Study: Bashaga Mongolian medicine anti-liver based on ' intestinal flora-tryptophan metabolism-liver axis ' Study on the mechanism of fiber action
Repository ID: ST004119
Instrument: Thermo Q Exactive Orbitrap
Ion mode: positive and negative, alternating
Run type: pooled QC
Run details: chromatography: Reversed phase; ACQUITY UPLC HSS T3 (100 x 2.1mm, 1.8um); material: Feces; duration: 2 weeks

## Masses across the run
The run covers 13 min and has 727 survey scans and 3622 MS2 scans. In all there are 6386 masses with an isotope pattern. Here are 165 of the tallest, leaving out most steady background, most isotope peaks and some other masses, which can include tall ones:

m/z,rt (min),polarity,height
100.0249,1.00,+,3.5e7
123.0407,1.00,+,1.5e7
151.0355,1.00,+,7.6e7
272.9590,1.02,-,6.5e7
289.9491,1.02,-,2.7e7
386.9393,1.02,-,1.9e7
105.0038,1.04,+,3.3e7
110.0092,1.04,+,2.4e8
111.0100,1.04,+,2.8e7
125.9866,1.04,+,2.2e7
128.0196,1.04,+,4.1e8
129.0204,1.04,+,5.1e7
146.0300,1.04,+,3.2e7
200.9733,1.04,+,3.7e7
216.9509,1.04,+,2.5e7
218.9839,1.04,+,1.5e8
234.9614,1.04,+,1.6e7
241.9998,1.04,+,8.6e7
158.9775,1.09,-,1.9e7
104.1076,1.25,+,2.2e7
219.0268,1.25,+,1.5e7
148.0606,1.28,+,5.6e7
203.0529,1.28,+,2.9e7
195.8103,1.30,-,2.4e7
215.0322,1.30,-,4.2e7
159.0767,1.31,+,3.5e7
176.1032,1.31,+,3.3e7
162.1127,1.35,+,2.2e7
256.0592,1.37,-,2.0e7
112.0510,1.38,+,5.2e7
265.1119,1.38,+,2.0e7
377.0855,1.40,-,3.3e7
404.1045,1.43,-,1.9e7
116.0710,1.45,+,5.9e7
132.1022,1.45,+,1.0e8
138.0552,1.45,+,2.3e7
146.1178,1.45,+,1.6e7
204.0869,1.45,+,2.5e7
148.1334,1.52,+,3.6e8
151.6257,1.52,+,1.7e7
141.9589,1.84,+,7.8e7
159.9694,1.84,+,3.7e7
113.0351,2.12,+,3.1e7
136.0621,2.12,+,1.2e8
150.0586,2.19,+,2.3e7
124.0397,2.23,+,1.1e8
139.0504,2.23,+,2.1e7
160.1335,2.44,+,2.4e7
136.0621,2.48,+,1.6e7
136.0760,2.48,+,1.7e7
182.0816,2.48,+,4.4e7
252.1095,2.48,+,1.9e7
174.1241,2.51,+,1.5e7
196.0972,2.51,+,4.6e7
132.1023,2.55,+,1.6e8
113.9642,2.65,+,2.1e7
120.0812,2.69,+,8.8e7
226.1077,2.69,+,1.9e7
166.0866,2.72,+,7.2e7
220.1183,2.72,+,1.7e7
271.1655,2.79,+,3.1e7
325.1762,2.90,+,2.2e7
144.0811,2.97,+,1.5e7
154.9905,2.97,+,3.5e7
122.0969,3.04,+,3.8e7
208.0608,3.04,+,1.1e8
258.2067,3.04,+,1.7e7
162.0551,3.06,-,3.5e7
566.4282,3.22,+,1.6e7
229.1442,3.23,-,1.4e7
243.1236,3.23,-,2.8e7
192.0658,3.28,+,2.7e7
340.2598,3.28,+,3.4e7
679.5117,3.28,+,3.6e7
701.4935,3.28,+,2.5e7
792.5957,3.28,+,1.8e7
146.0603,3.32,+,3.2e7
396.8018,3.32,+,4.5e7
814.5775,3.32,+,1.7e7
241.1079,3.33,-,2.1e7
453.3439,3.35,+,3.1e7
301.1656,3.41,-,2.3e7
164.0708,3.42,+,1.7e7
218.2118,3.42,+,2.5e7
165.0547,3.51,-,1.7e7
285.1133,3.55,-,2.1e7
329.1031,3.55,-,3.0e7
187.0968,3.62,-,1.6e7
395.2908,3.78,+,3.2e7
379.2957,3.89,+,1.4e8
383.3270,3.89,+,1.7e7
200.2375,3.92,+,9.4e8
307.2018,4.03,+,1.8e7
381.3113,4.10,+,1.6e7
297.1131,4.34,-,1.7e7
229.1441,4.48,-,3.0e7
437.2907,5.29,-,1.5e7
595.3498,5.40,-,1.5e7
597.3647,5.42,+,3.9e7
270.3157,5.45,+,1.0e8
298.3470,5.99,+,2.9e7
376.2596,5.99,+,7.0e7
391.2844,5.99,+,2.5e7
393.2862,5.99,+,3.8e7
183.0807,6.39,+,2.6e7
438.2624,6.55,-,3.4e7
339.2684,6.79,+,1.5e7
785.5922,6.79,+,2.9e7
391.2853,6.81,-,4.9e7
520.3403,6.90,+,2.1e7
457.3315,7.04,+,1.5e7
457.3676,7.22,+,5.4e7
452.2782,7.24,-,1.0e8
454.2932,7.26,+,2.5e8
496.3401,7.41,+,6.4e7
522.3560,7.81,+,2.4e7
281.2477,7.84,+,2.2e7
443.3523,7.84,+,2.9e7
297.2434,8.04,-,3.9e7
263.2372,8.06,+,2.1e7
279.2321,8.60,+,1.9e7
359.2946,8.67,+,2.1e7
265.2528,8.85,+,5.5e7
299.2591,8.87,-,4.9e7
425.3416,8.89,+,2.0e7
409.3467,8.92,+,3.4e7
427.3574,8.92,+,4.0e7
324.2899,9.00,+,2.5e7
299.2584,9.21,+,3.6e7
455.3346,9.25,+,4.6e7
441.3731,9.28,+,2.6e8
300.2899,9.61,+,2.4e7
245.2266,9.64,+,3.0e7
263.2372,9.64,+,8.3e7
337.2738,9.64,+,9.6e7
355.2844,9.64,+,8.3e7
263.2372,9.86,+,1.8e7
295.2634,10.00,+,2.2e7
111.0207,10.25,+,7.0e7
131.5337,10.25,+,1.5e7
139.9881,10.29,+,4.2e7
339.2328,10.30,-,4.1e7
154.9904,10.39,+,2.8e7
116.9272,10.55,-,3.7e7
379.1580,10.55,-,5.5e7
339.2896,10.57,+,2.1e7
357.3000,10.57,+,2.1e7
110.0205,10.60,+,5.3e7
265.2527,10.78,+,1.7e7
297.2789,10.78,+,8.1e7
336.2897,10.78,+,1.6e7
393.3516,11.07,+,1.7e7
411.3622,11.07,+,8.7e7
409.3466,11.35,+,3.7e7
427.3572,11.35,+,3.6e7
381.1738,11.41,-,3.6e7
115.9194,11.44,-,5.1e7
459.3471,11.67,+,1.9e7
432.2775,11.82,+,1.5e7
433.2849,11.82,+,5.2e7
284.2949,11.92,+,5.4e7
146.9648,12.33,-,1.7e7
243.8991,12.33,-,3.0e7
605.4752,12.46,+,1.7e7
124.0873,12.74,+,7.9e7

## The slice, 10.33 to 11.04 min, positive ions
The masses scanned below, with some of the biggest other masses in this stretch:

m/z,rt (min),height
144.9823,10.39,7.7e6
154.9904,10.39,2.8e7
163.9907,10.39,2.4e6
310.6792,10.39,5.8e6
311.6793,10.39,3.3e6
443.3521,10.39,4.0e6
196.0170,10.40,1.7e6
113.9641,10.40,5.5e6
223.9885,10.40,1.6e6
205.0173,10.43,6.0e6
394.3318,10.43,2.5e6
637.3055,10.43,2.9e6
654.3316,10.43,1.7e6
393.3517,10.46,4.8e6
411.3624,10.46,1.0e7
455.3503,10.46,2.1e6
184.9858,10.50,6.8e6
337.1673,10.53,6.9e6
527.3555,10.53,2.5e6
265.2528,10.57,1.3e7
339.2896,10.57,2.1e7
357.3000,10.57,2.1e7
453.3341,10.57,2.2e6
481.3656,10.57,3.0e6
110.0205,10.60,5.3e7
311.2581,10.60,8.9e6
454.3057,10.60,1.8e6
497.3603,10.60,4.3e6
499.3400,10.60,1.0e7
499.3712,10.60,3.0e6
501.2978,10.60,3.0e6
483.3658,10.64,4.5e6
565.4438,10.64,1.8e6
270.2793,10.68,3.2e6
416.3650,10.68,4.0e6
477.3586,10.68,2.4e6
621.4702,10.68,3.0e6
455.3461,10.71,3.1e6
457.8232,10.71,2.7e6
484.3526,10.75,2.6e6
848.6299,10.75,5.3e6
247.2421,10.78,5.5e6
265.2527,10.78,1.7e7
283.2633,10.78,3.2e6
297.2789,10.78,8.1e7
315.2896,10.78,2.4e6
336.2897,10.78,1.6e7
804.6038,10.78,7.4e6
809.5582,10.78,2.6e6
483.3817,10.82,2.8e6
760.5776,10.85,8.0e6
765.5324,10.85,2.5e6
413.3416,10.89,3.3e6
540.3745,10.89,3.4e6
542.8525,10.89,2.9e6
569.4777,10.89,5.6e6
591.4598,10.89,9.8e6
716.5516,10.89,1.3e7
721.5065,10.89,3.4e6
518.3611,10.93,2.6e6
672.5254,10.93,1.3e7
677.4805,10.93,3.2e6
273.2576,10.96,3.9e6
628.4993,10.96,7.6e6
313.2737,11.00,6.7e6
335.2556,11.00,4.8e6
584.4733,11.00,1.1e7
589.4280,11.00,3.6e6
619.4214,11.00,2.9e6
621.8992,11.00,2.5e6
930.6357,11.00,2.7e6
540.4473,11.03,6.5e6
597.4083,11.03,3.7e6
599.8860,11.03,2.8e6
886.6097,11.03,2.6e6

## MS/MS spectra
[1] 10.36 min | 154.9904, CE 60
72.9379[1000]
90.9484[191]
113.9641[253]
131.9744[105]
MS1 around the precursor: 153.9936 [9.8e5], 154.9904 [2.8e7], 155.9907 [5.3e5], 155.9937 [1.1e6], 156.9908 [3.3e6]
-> Reads as inorganic or metal-containing ion. (p = 0.80)

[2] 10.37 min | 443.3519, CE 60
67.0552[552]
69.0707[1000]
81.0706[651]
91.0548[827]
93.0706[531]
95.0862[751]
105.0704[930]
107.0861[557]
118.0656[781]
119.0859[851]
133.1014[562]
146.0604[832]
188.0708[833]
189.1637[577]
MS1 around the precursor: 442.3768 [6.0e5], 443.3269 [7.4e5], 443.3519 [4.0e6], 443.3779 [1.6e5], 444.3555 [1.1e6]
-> Ion C29H47O3+, likely [M+H]+ of C29H46O3; structure open. (p = 0.84).
Assigned peaks:
  m/z 67.0552 C5H7+
  m/z 69.0707 C5H9+
  m/z 81.0706 C6H9+
  m/z 91.0548 C7H7+
  m/z 93.0706 C7H9+
  m/z 95.0862 C7H11+
  m/z 105.0704 C8H9+
  m/z 107.0861 C8H11+
  m/z 119.0859 C9H11+
  m/z 133.1014 C10H13+

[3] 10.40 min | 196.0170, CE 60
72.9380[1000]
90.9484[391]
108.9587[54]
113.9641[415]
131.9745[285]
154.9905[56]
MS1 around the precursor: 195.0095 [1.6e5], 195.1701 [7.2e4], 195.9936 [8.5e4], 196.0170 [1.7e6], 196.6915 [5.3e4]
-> Reads as inorganic or metal-containing ion. (p = 0.80)

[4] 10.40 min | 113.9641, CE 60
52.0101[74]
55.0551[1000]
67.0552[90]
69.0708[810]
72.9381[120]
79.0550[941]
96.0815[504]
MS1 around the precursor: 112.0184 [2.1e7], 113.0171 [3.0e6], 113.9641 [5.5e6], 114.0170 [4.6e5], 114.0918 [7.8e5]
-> Unknown.

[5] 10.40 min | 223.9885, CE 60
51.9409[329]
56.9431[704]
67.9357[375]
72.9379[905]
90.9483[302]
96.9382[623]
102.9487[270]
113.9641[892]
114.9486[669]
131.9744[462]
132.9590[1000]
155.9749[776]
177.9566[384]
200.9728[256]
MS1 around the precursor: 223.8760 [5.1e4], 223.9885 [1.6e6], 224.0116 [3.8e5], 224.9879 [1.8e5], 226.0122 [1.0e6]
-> Reads as inorganic or metal-containing ion. (p = 0.80)

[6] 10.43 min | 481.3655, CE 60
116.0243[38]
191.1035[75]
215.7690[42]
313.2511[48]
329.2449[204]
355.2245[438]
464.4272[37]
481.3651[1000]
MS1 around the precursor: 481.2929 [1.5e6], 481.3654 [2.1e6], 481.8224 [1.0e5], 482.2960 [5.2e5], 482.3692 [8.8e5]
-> Ion formula probably C30H50NaO3+. This scan alone may not settle the call.

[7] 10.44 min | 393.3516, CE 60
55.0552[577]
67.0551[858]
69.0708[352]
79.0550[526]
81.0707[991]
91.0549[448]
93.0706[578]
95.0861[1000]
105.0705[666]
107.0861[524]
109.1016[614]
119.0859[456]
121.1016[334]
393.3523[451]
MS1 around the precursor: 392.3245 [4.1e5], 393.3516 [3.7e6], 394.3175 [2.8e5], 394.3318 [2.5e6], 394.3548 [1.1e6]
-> By mass alone: 121.1016 C9H13+, 119.0859 C9H11+, 109.1016 C8H13+, 107.0861 C8H11+, 105.0705 C8H9+, 95.0861 C7H11+, 93.0706 C7H9+, 91.0549 C7H7+, 81.0707 C6H9+, 79.0550 C6H7+, 67.0551 C5H7+. Commonly read as 91.0549 (benzyl or tropylium), though other structures fit.

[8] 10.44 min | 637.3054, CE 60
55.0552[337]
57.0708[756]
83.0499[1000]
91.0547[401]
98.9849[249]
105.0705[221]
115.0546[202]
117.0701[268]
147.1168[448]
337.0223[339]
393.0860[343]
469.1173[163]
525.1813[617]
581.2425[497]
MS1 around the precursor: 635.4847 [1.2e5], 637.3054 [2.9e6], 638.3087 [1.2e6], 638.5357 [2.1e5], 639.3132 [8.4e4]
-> Ion formula probably C33H51O8P2+. (p = 0.66).
Possible structures for C33H50O8P2 [M+H]+ (probability):
  CC(C)(C)c1ccc(OP2(=O)OCC3(CO2)COP(=O)(Oc2ccc(C(C)(C)C)cc2C(C)(C)C)OC3)c(C(C)(C)C)c1 0.49
  none of these 0.51
Assigned peaks:
  m/z 55.0552 C4H7+
  m/z 57.0708 C4H9+
  m/z 83.0499 C5H7O+
  m/z 91.0547 C7H7+
  m/z 98.9849 H4O4P+
  m/z 105.0705 C8H9+
  m/z 115.0546 C9H7+
  m/z 117.0701 C9H9+
  m/z 147.1168 C11H15+
  m/z 525.1813 C25H35O8P2+

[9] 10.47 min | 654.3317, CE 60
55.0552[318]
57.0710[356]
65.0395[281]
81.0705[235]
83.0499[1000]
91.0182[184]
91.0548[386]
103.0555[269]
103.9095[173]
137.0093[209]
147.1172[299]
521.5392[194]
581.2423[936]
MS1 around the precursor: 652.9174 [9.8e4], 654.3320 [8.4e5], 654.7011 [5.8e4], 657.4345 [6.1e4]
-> By mass alone: 147.1172 C11H15+, 91.0548 C7H7+, 83.0499 C5H7O+, 81.0705 C6H9+. Commonly read as 91.0548 (benzyl or tropylium), though other structures fit.

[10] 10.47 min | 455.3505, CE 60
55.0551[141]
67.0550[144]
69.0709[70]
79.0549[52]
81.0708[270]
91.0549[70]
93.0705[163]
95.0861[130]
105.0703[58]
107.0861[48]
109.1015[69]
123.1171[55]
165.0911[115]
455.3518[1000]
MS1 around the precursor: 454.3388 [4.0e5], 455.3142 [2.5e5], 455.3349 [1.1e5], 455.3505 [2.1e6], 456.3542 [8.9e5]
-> By mass alone: 123.1171 C9H15+, 109.1015 C8H13+, 107.0861 C8H11+, 105.0703 C8H9+, 95.0861 C7H11+, 93.0705 C7H9+, 91.0549 C7H7+, 81.0708 C6H9+, 79.0549 C6H7+, 67.0550 C5H7+, 55.0551 C4H7+. Commonly read as 91.0549 (benzyl or tropylium), though other structures fit. Candidate ion formulas, none certain: C28H48NaO3+, score 0.10. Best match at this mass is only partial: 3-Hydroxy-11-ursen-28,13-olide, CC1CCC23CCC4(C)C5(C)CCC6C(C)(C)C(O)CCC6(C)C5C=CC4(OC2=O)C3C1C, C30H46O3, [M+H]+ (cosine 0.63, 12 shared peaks).

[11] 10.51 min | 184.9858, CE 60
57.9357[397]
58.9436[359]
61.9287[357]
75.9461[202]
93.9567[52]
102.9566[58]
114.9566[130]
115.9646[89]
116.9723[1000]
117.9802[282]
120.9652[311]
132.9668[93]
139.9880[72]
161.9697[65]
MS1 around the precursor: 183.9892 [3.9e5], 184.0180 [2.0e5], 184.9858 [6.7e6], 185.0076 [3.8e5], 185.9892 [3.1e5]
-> Reads as inorganic or metal-containing ion. (p = 0.80)

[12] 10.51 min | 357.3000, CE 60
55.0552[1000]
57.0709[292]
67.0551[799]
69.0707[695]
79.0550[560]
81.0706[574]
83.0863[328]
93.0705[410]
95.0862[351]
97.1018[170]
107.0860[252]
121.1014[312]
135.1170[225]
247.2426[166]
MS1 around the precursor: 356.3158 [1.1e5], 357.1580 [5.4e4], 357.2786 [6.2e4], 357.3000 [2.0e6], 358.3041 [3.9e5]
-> A weak lead: MG 18:1, C21H40O4, [M+H]+. (p = 0.50).
Assigned peaks:
  m/z 55.0552 C4H7+
  m/z 57.0709 C4H9+
  m/z 67.0551 C5H7+
  m/z 69.0707 C5H9+
  m/z 79.0550 C6H7+
  m/z 81.0706 C6H9+
  m/z 83.0863 C6H11+
  m/z 93.0705 C7H9+
  m/z 95.0862 C7H11+
  m/z 97.1018 C7H13+
  m/z 107.0860 C8H11+
  m/z 121.1014 C9H13+
  m/z 135.1170 C10H15+
  m/z 247.2426 C18H31+

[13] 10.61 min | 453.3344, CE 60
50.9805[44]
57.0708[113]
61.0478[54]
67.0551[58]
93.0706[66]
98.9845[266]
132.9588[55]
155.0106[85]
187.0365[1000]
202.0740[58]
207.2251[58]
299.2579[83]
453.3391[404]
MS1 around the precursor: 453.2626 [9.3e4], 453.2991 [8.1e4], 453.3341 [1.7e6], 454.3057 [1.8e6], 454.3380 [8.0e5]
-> By mass alone: 93.0706 C7H9+, 67.0551 C5H7+.

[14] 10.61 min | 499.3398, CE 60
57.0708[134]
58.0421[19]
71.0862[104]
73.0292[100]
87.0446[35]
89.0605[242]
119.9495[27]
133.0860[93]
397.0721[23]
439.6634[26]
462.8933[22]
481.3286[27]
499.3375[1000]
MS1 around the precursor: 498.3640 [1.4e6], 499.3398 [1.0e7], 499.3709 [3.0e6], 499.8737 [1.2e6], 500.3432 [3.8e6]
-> By mass alone: 89.0605 C4H9O2+, 87.0446 C4H7O2+, 73.0292 C3H5O2+, 71.0862 C5H11+. Commonly read as 89.0605 (polyethylene glycol unit), though other structures fit.

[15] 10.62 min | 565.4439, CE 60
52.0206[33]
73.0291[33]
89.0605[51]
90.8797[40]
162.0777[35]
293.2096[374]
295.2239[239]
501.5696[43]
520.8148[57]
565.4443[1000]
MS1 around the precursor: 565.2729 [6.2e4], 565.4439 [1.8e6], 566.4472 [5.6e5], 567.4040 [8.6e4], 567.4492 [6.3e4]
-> By mass alone: 89.0605 C4H9O2+, 73.0291 C3H5O2+.

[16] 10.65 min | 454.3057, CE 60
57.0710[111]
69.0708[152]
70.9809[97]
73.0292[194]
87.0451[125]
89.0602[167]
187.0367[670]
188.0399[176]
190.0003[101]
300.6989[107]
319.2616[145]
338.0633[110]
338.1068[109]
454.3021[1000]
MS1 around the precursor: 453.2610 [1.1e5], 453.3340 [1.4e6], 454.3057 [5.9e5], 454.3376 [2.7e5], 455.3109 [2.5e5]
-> By mass alone: 89.0602 C4H9O2+, 73.0292 C3H5O2+. Commonly read as 89.0602 (polyethylene glycol unit), though other structures fit.

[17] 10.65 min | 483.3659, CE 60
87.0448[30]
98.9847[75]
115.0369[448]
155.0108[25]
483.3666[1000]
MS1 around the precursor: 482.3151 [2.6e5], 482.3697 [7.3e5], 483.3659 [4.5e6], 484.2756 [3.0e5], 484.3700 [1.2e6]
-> Ion formula probably C26H52NaO6+. (p = 0.60).
Assigned peaks:
  m/z 87.0448 C4H7O2+
  m/z 115.0369 C3H8NaO3+
  m/z 483.3666 C26H52NaO6+ (precursor)

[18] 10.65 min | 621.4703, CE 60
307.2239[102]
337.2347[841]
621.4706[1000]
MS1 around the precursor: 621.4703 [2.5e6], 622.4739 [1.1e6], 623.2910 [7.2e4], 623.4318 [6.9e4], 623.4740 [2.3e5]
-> Ion formula probably C35H66NaO7+.

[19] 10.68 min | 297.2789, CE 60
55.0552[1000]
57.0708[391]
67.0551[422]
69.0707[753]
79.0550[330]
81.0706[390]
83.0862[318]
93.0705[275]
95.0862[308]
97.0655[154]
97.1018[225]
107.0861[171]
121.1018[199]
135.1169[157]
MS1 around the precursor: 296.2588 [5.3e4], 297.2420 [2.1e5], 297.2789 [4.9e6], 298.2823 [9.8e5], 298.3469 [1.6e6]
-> A weak lead: FA 18:1 methyl ester, C19H36O2, [M+H]+. (p = 0.64).
Assigned peaks:
  m/z 55.0552 C4H7+
  m/z 57.0708 C4H9+
  m/z 67.0551 C5H7+
  m/z 69.0707 C5H9+
  m/z 79.0550 C6H7+
  m/z 81.0706 C6H9+
  m/z 83.0862 C6H11+
  m/z 93.0705 C7H9+
  m/z 95.0862 C7H11+
  m/z 97.0655 C6H9O+
  m/z 97.1018 C7H13+
  m/z 107.0861 C8H11+
  m/z 121.1018 C9H13+
  m/z 135.1169 C10H15+

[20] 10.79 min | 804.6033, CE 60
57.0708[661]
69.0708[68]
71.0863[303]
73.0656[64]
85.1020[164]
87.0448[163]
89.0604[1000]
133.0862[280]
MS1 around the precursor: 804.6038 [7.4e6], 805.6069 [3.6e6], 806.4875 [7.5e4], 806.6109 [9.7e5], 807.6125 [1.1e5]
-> [M+NH4]+ of C40H82O14; a weak lead is CCCCCCCCCCCCCCOCCOCCOCCOCCOCCOCCOCCOCCOCCOCCOCCOCCOCCO or something close to it. (p = 0.51). Likely class: Organooxygen compounds.
Assigned peaks:
  m/z 57.0708 C4H9+
  m/z 69.0708 C5H9+
  m/z 71.0863 C5H11+
  m/z 73.0656 C4H9O+
  m/z 85.1020 C6H13+
  m/z 87.0448 C4H7O2+
  m/z 89.0604 C4H9O2+
  m/z 133.0862 C6H13O3+

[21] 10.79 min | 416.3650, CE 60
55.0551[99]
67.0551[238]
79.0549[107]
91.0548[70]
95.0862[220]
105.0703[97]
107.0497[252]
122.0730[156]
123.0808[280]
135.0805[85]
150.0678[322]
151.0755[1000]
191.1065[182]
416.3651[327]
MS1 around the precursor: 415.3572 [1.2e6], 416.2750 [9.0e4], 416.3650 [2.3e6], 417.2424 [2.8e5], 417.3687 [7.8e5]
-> By mass alone: 123.0808 C8H11O+, 107.0497 C7H7O+, 105.0703 C8H9+, 95.0862 C7H11+, 91.0548 C7H7+, 79.0549 C6H7+, 67.0551 C5H7+.

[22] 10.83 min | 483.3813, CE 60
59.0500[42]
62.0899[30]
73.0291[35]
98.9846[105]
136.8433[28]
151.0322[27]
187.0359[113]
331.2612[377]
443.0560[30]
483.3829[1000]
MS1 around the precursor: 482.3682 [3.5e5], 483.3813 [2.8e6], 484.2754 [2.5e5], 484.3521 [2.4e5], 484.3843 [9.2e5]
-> By mass alone: 73.0291 C3H5O2+, 59.0500 C3H7O+.

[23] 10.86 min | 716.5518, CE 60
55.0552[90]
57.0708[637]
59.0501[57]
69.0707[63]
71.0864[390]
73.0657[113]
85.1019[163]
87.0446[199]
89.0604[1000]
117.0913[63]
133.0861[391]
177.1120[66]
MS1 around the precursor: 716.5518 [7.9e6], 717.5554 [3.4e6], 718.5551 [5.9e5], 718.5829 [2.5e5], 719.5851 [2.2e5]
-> [M+NH4]+ of C36H74O12; a weak lead is CCCCCCCCCCCCCCOCCOCCOCCOCCOCCOCCOCCOCCOCCOCCOCCO or something close to it. (p = 0.57). Likely class: Organooxygen compounds.
Assigned peaks:
  m/z 55.0552 C4H7+
  m/z 57.0708 C4H9+
  m/z 59.0501 C3H7O+
  m/z 69.0707 C5H9+
  m/z 71.0864 C5H11+
  m/z 73.0657 C4H9O+
  m/z 85.1019 C6H13+
  m/z 87.0446 C4H7O2+
  m/z 89.0604 C4H9O2+
  m/z 117.0913 C6H13O2+
  m/z 133.0861 C6H13O3+

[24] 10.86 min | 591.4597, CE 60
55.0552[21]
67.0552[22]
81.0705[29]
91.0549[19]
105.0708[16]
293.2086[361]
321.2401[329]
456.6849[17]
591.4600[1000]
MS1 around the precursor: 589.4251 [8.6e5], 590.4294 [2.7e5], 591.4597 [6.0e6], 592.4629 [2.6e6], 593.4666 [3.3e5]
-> Ion formula probably C34H64NaO6+. This ion alone may not settle the call.

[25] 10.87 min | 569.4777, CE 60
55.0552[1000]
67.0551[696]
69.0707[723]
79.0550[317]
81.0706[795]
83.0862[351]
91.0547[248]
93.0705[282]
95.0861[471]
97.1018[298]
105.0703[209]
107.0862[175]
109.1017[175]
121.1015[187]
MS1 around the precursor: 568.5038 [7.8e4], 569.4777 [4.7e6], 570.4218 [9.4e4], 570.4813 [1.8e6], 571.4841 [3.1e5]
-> Ion formula probably C34H65O6+. This scan alone may not settle the call. (p = 0.83).
Assigned peaks:
  m/z 55.0552 C4H7+
  m/z 67.0551 C5H7+
  m/z 69.0707 C5H9+
  m/z 79.0550 C6H7+
  m/z 81.0706 C6H9+
  m/z 83.0862 C6H11+
  m/z 91.0547 C7H7+
  m/z 93.0705 C7H9+
  m/z 95.0861 C7H11+
  m/z 97.1018 C7H13+
  m/z 105.0703 C8H9+
  m/z 107.0862 C8H11+
  m/z 109.1017 C8H13+
  m/z 121.1015 C9H13+

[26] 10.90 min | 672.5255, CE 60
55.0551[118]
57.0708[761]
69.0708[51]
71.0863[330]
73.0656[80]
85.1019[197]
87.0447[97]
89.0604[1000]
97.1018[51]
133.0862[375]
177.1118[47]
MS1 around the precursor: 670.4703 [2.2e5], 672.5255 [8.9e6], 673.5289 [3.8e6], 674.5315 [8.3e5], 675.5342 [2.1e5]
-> [M+NH4]+ of C34H70O11; a weak lead is CCCCCCCCCCCCCCOCCOCCOCCOCCOCCOCCOCCOCCOCCOCCO or something close to it. (p = 0.60). Likely class: Organooxygen compounds.
Assigned peaks:
  m/z 55.0551 C4H7+
  m/z 57.0708 C4H9+
  m/z 69.0708 C5H9+
  m/z 71.0863 C5H11+
  m/z 73.0656 C4H9O+
  m/z 85.1019 C6H13+
  m/z 87.0447 C4H7O2+
  m/z 89.0604 C4H9O2+
  m/z 97.1018 C7H13+
  m/z 133.0862 C6H13O3+

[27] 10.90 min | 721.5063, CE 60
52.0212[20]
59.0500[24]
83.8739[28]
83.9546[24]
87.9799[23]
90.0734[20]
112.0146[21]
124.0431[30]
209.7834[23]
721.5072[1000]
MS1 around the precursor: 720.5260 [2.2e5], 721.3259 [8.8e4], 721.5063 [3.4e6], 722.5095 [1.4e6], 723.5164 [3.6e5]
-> Appears at about the same time as scan 23, and together they fit one molecule, C36H74O12, as [M+NH4]+ there and [M+Na]+ here. So this ion is probably C36H74NaO12+.

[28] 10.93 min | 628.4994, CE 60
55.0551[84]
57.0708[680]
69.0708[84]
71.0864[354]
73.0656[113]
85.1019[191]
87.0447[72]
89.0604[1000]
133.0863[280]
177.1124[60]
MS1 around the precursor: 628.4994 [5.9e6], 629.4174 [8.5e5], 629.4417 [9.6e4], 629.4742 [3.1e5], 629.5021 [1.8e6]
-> [M+NH4]+ of C32H66O10; a weak lead is CCCCCCCCCCCCCCOCCOCCOCCOCCOCCOCCOCCOCCOCCO or something close to it. (p = 0.55). Likely class: Organooxygen compounds.
Assigned peaks:
  m/z 55.0551 C4H7+
  m/z 57.0708 C4H9+
  m/z 69.0708 C5H9+
  m/z 71.0864 C5H11+
  m/z 73.0656 C4H9O+
  m/z 85.1019 C6H13+
  m/z 87.0447 C4H7O2+
  m/z 89.0604 C4H9O2+
  m/z 133.0863 C6H13O3+
  m/z 177.1124 C8H17O4+

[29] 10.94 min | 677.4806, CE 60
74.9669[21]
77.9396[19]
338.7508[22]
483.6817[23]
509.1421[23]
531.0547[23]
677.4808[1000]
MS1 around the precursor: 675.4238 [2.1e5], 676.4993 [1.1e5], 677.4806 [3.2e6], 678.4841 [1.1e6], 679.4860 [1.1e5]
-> Elutes with scan 26, and together they fit one molecule, C34H70O11, as [M+NH4]+ there and [M+Na]+ here. That would make the ion C34H70NaO11+.

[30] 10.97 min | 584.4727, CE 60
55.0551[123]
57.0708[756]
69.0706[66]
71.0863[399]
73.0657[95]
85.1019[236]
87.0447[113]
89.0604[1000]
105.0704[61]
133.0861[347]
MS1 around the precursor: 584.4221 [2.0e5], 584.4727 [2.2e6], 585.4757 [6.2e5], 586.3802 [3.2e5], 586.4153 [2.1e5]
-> [M+NH4]+ of C30H62O9; a weak lead is CCCCCCCCCCCCCCOCCOCCOCCOCCOCCOCCOCCOCCO or something close to it. (p = 0.60). Likely class: Organooxygen compounds.
Assigned peaks:
  m/z 55.0551 C4H7+
  m/z 57.0708 C4H9+
  m/z 69.0706 C5H9+
  m/z 71.0863 C5H11+
  m/z 73.0657 C4H9O+
  m/z 85.1019 C6H13+
  m/z 87.0447 C4H7O2+
  m/z 89.0604 C4H9O2+
  m/z 105.0704 C8H9+
  m/z 133.0861 C6H13O3+

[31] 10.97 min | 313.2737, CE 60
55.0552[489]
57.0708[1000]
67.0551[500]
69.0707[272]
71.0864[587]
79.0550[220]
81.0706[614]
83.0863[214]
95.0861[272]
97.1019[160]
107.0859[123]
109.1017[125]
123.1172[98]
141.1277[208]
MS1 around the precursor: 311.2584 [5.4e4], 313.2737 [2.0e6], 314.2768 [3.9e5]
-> Ion C19H37O3+, likely [M+H]+ of C19H36O3; structure open. (p = 0.84). Likely class: Fatty Acyls.
Possible structures for C19H36O3 [M+H]+ (probability):
  Methyl 10-oxooctadecanoate, CCCCCCCCC(=O)CCCCCCCCC(=O)OC 0.10
  none of these 0.90
Assigned peaks:
  m/z 55.0552 C4H7+
  m/z 57.0708 C4H9+
  m/z 67.0551 C5H7+
  m/z 69.0707 C5H9+
  m/z 71.0864 C5H11+
  m/z 79.0550 C6H7+
  m/z 81.0706 C6H9+
  m/z 83.0863 C6H11+
  m/z 95.0861 C7H11+
  m/z 97.1019 C7H13+
  m/z 107.0859 C8H11+
  m/z 109.1017 C8H13+
  m/z 123.1172 C9H15+
  m/z 141.1277 C9H17O+

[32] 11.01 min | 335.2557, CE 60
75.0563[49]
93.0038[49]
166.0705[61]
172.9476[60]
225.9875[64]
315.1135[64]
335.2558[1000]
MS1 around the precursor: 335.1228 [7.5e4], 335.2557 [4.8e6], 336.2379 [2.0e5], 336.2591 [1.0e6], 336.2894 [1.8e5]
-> Elutes with scan 31, and together they fit one molecule, C19H36O3, as [M+H]+ there and [M+Na]+ here. So this ion is probably C19H36NaO3+.

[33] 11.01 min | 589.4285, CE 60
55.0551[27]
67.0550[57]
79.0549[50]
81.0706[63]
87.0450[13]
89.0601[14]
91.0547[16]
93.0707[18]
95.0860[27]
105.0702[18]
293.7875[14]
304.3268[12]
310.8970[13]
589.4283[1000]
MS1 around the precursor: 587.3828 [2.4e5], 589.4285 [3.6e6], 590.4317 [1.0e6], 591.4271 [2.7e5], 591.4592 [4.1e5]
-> Elutes with scan 30, and the two masses fit one molecule, C30H62O9, as [M+NH4]+ there and [M+Na]+ here. [M+Na]+ of C30H62O9; a weak lead is CCCCCCCCCCCCCCOCCOCCOCCOCCOCCOCCOCCOCCO or something close to it. This ion alone may not settle the call. (p = 0.55).
Assigned peaks:
  m/z 55.0551 C4H7+
  m/z 67.0550 C5H7+
  m/z 79.0549 C6H7+
  m/z 81.0706 C6H9+
  m/z 87.0450 C4H7O2+
  m/z 89.0601 C4H9O2+
  m/z 91.0547 C7H7+
  m/z 93.0707 C7H9+
  m/z 95.0860 C7H11+
  m/z 105.0702 C8H9+
  m/z 589.4283 C30H62NaO9+ (precursor)

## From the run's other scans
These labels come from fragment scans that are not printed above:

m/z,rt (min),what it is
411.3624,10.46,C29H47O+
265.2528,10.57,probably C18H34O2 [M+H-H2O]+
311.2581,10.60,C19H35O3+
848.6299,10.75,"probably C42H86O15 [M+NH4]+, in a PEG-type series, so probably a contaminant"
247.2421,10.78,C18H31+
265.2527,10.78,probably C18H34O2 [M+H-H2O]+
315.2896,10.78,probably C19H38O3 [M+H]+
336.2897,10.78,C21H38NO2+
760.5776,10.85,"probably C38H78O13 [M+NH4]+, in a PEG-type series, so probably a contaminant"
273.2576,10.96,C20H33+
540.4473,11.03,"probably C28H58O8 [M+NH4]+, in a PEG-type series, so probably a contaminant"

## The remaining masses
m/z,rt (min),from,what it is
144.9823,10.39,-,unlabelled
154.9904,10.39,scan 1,probably an inorganic or metal-containing ion
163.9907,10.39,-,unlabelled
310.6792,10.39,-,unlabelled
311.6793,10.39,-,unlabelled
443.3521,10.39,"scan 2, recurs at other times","probably C29H46O3 [M+H]+ (perhaps background, or a peak's tail)"
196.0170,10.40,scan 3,probably an inorganic or metal-containing ion
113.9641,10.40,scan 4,unlabelled
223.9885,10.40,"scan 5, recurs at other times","probably an inorganic or metal-containing ion (perhaps background, or a peak's tail)"
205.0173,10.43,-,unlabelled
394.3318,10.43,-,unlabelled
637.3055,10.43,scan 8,tentatively C33H51O8P2+
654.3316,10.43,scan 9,unlabelled
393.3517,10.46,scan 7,unlabelled
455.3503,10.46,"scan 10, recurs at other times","unlabelled (perhaps background, or a peak's tail)"
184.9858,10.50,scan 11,probably an inorganic or metal-containing ion
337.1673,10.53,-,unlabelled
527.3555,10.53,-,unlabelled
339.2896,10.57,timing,probably [M+H-H2O]+ of the molecule that gives 357.3000 (tentatively MG 18:1)
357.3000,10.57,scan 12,"tentatively MG 18:1, C21H40O4 [M+H]+"
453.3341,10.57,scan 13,unlabelled
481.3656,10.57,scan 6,tentatively C30H50NaO3+
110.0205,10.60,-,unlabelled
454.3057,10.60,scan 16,unlabelled
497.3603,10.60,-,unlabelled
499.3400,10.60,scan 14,unlabelled
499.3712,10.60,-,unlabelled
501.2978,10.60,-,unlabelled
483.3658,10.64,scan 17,tentatively C26H52NaO6+
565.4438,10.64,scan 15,unlabelled
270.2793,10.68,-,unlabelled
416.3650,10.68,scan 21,unlabelled
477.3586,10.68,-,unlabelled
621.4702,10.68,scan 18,tentatively C35H66NaO7+
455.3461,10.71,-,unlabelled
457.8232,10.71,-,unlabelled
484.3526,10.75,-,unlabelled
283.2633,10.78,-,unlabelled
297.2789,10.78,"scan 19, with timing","tentatively FA 18:1 methyl ester, C19H36O2 [M+H]+, though it may just be [M+H-H2O]+ of the molecule that gives 315.2896 (C19H38O3)"
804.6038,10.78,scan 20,"tentatively CCCCCCCCCCCCCCOCCOCCOCCOCCOCCOCCOCCOCCOCCOCCOCCOCCOCCO or an isomer, C40H82O14 [M+NH4]+, usually a lab contaminant"
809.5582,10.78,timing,"probably [M+Na]+ of the molecule that gives 804.6038 (C40H82O14), usually a lab contaminant"
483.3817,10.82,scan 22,unlabelled
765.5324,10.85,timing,"probably [M+Na]+ of the molecule that gives 760.5776 (C38H78O13), in a PEG-type series, so probably a contaminant"
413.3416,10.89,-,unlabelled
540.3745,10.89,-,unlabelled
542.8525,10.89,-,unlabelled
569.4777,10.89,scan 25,tentatively C34H65O6+
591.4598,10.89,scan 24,tentatively C34H64NaO6+
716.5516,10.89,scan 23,"tentatively CCCCCCCCCCCCCCOCCOCCOCCOCCOCCOCCOCCOCCOCCOCCOCCO or an isomer, C36H74O12 [M+NH4]+, usually a lab contaminant"
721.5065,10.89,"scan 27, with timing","probably [M+Na]+ of the molecule that gives 716.5516 (C36H74O12), usually a lab contaminant"
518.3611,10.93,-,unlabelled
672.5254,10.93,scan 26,"tentatively CCCCCCCCCCCCCCOCCOCCOCCOCCOCCOCCOCCOCCOCCOCCO or an isomer, C34H70O11 [M+NH4]+, usually a lab contaminant"
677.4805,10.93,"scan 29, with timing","probably [M+Na]+ of the molecule that gives 672.5254 (C34H70O11), usually a lab contaminant"
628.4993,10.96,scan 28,"tentatively CCCCCCCCCCCCCCOCCOCCOCCOCCOCCOCCOCCOCCOCCO or an isomer, C32H66O10 [M+NH4]+, usually a lab contaminant"
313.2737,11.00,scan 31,probably C19H36O3 [M+H]+
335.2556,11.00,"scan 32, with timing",probably [M+Na]+ of the molecule that gives 313.2737 (C19H36O3)
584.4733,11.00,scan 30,"tentatively CCCCCCCCCCCCCCOCCOCCOCCOCCOCCOCCOCCOCCO or an isomer, C30H62O9 [M+NH4]+, usually a lab contaminant"
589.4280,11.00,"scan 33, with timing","probably [M+Na]+ of the molecule that gives 584.4733 (tentatively CCCCCCCCCCCCCCOCCOCCOCCOCCOCCOCCOCCOCCO or an isomer), usually a lab contaminant"
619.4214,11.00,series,"likely an ethoxylated polymer, one of a series 44.026 Da apart in neutral mass"
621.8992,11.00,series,"likely an ethoxylated polymer, one of a series 44.026 Da apart in neutral mass"
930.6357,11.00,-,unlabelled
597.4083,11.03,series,"likely an ethoxylated polymer, one of a series 44.026 Da apart in neutral mass"
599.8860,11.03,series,"likely an ethoxylated polymer, one of a series 44.026 Da apart in neutral mass"
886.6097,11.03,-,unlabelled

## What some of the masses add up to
- At 10.57 min, 2 masses probably come from one molecule, tentatively MG 18:1 (C21H40O4): 357.3000 [M+H]+ and 339.2896 [M+H-H2O]+.
- At 10.78 min, 2 masses probably come from one molecule, tentatively CCCCCCCCCCCCCCOCCOCCOCCOCCOCCOCCOCCOCCOCCOCCOCCOCCOCCO or an isomer (C40H82O14), usually a lab contaminant: 804.6038 [M+NH4]+ and 809.5582 [M+Na]+.
- At 10.85 min, 2 masses probably come from one molecule, C38H78O13, in a PEG-type series, so probably a contaminant: 760.5776 [M+NH4]+ and 765.5324 [M+Na]+.
- At 10.89 min, 2 masses probably come from one molecule, tentatively CCCCCCCCCCCCCCOCCOCCOCCOCCOCCOCCOCCOCCOCCOCCOCCO or an isomer (C36H74O12), usually a lab contaminant: 716.5516 [M+NH4]+ and 721.5065 [M+Na]+.
- At 10.93 min, 2 masses probably come from one molecule, tentatively CCCCCCCCCCCCCCOCCOCCOCCOCCOCCOCCOCCOCCOCCOCCO or an isomer (C34H70O11), usually a lab contaminant: 672.5254 [M+NH4]+ and 677.4805 [M+Na]+.
- At 11.00 min, 2 masses probably come from one molecule, tentatively CCCCCCCCCCCCCCOCCOCCOCCOCCOCCOCCOCCOCCO or an isomer (C30H62O9), usually a lab contaminant: 584.4733 [M+NH4]+ and 589.4280 [M+Na]+.
- At 11.00 min, 2 masses probably come from one molecule, C19H36O3: 313.2737 [M+H]+ and 335.2556 [M+Na]+.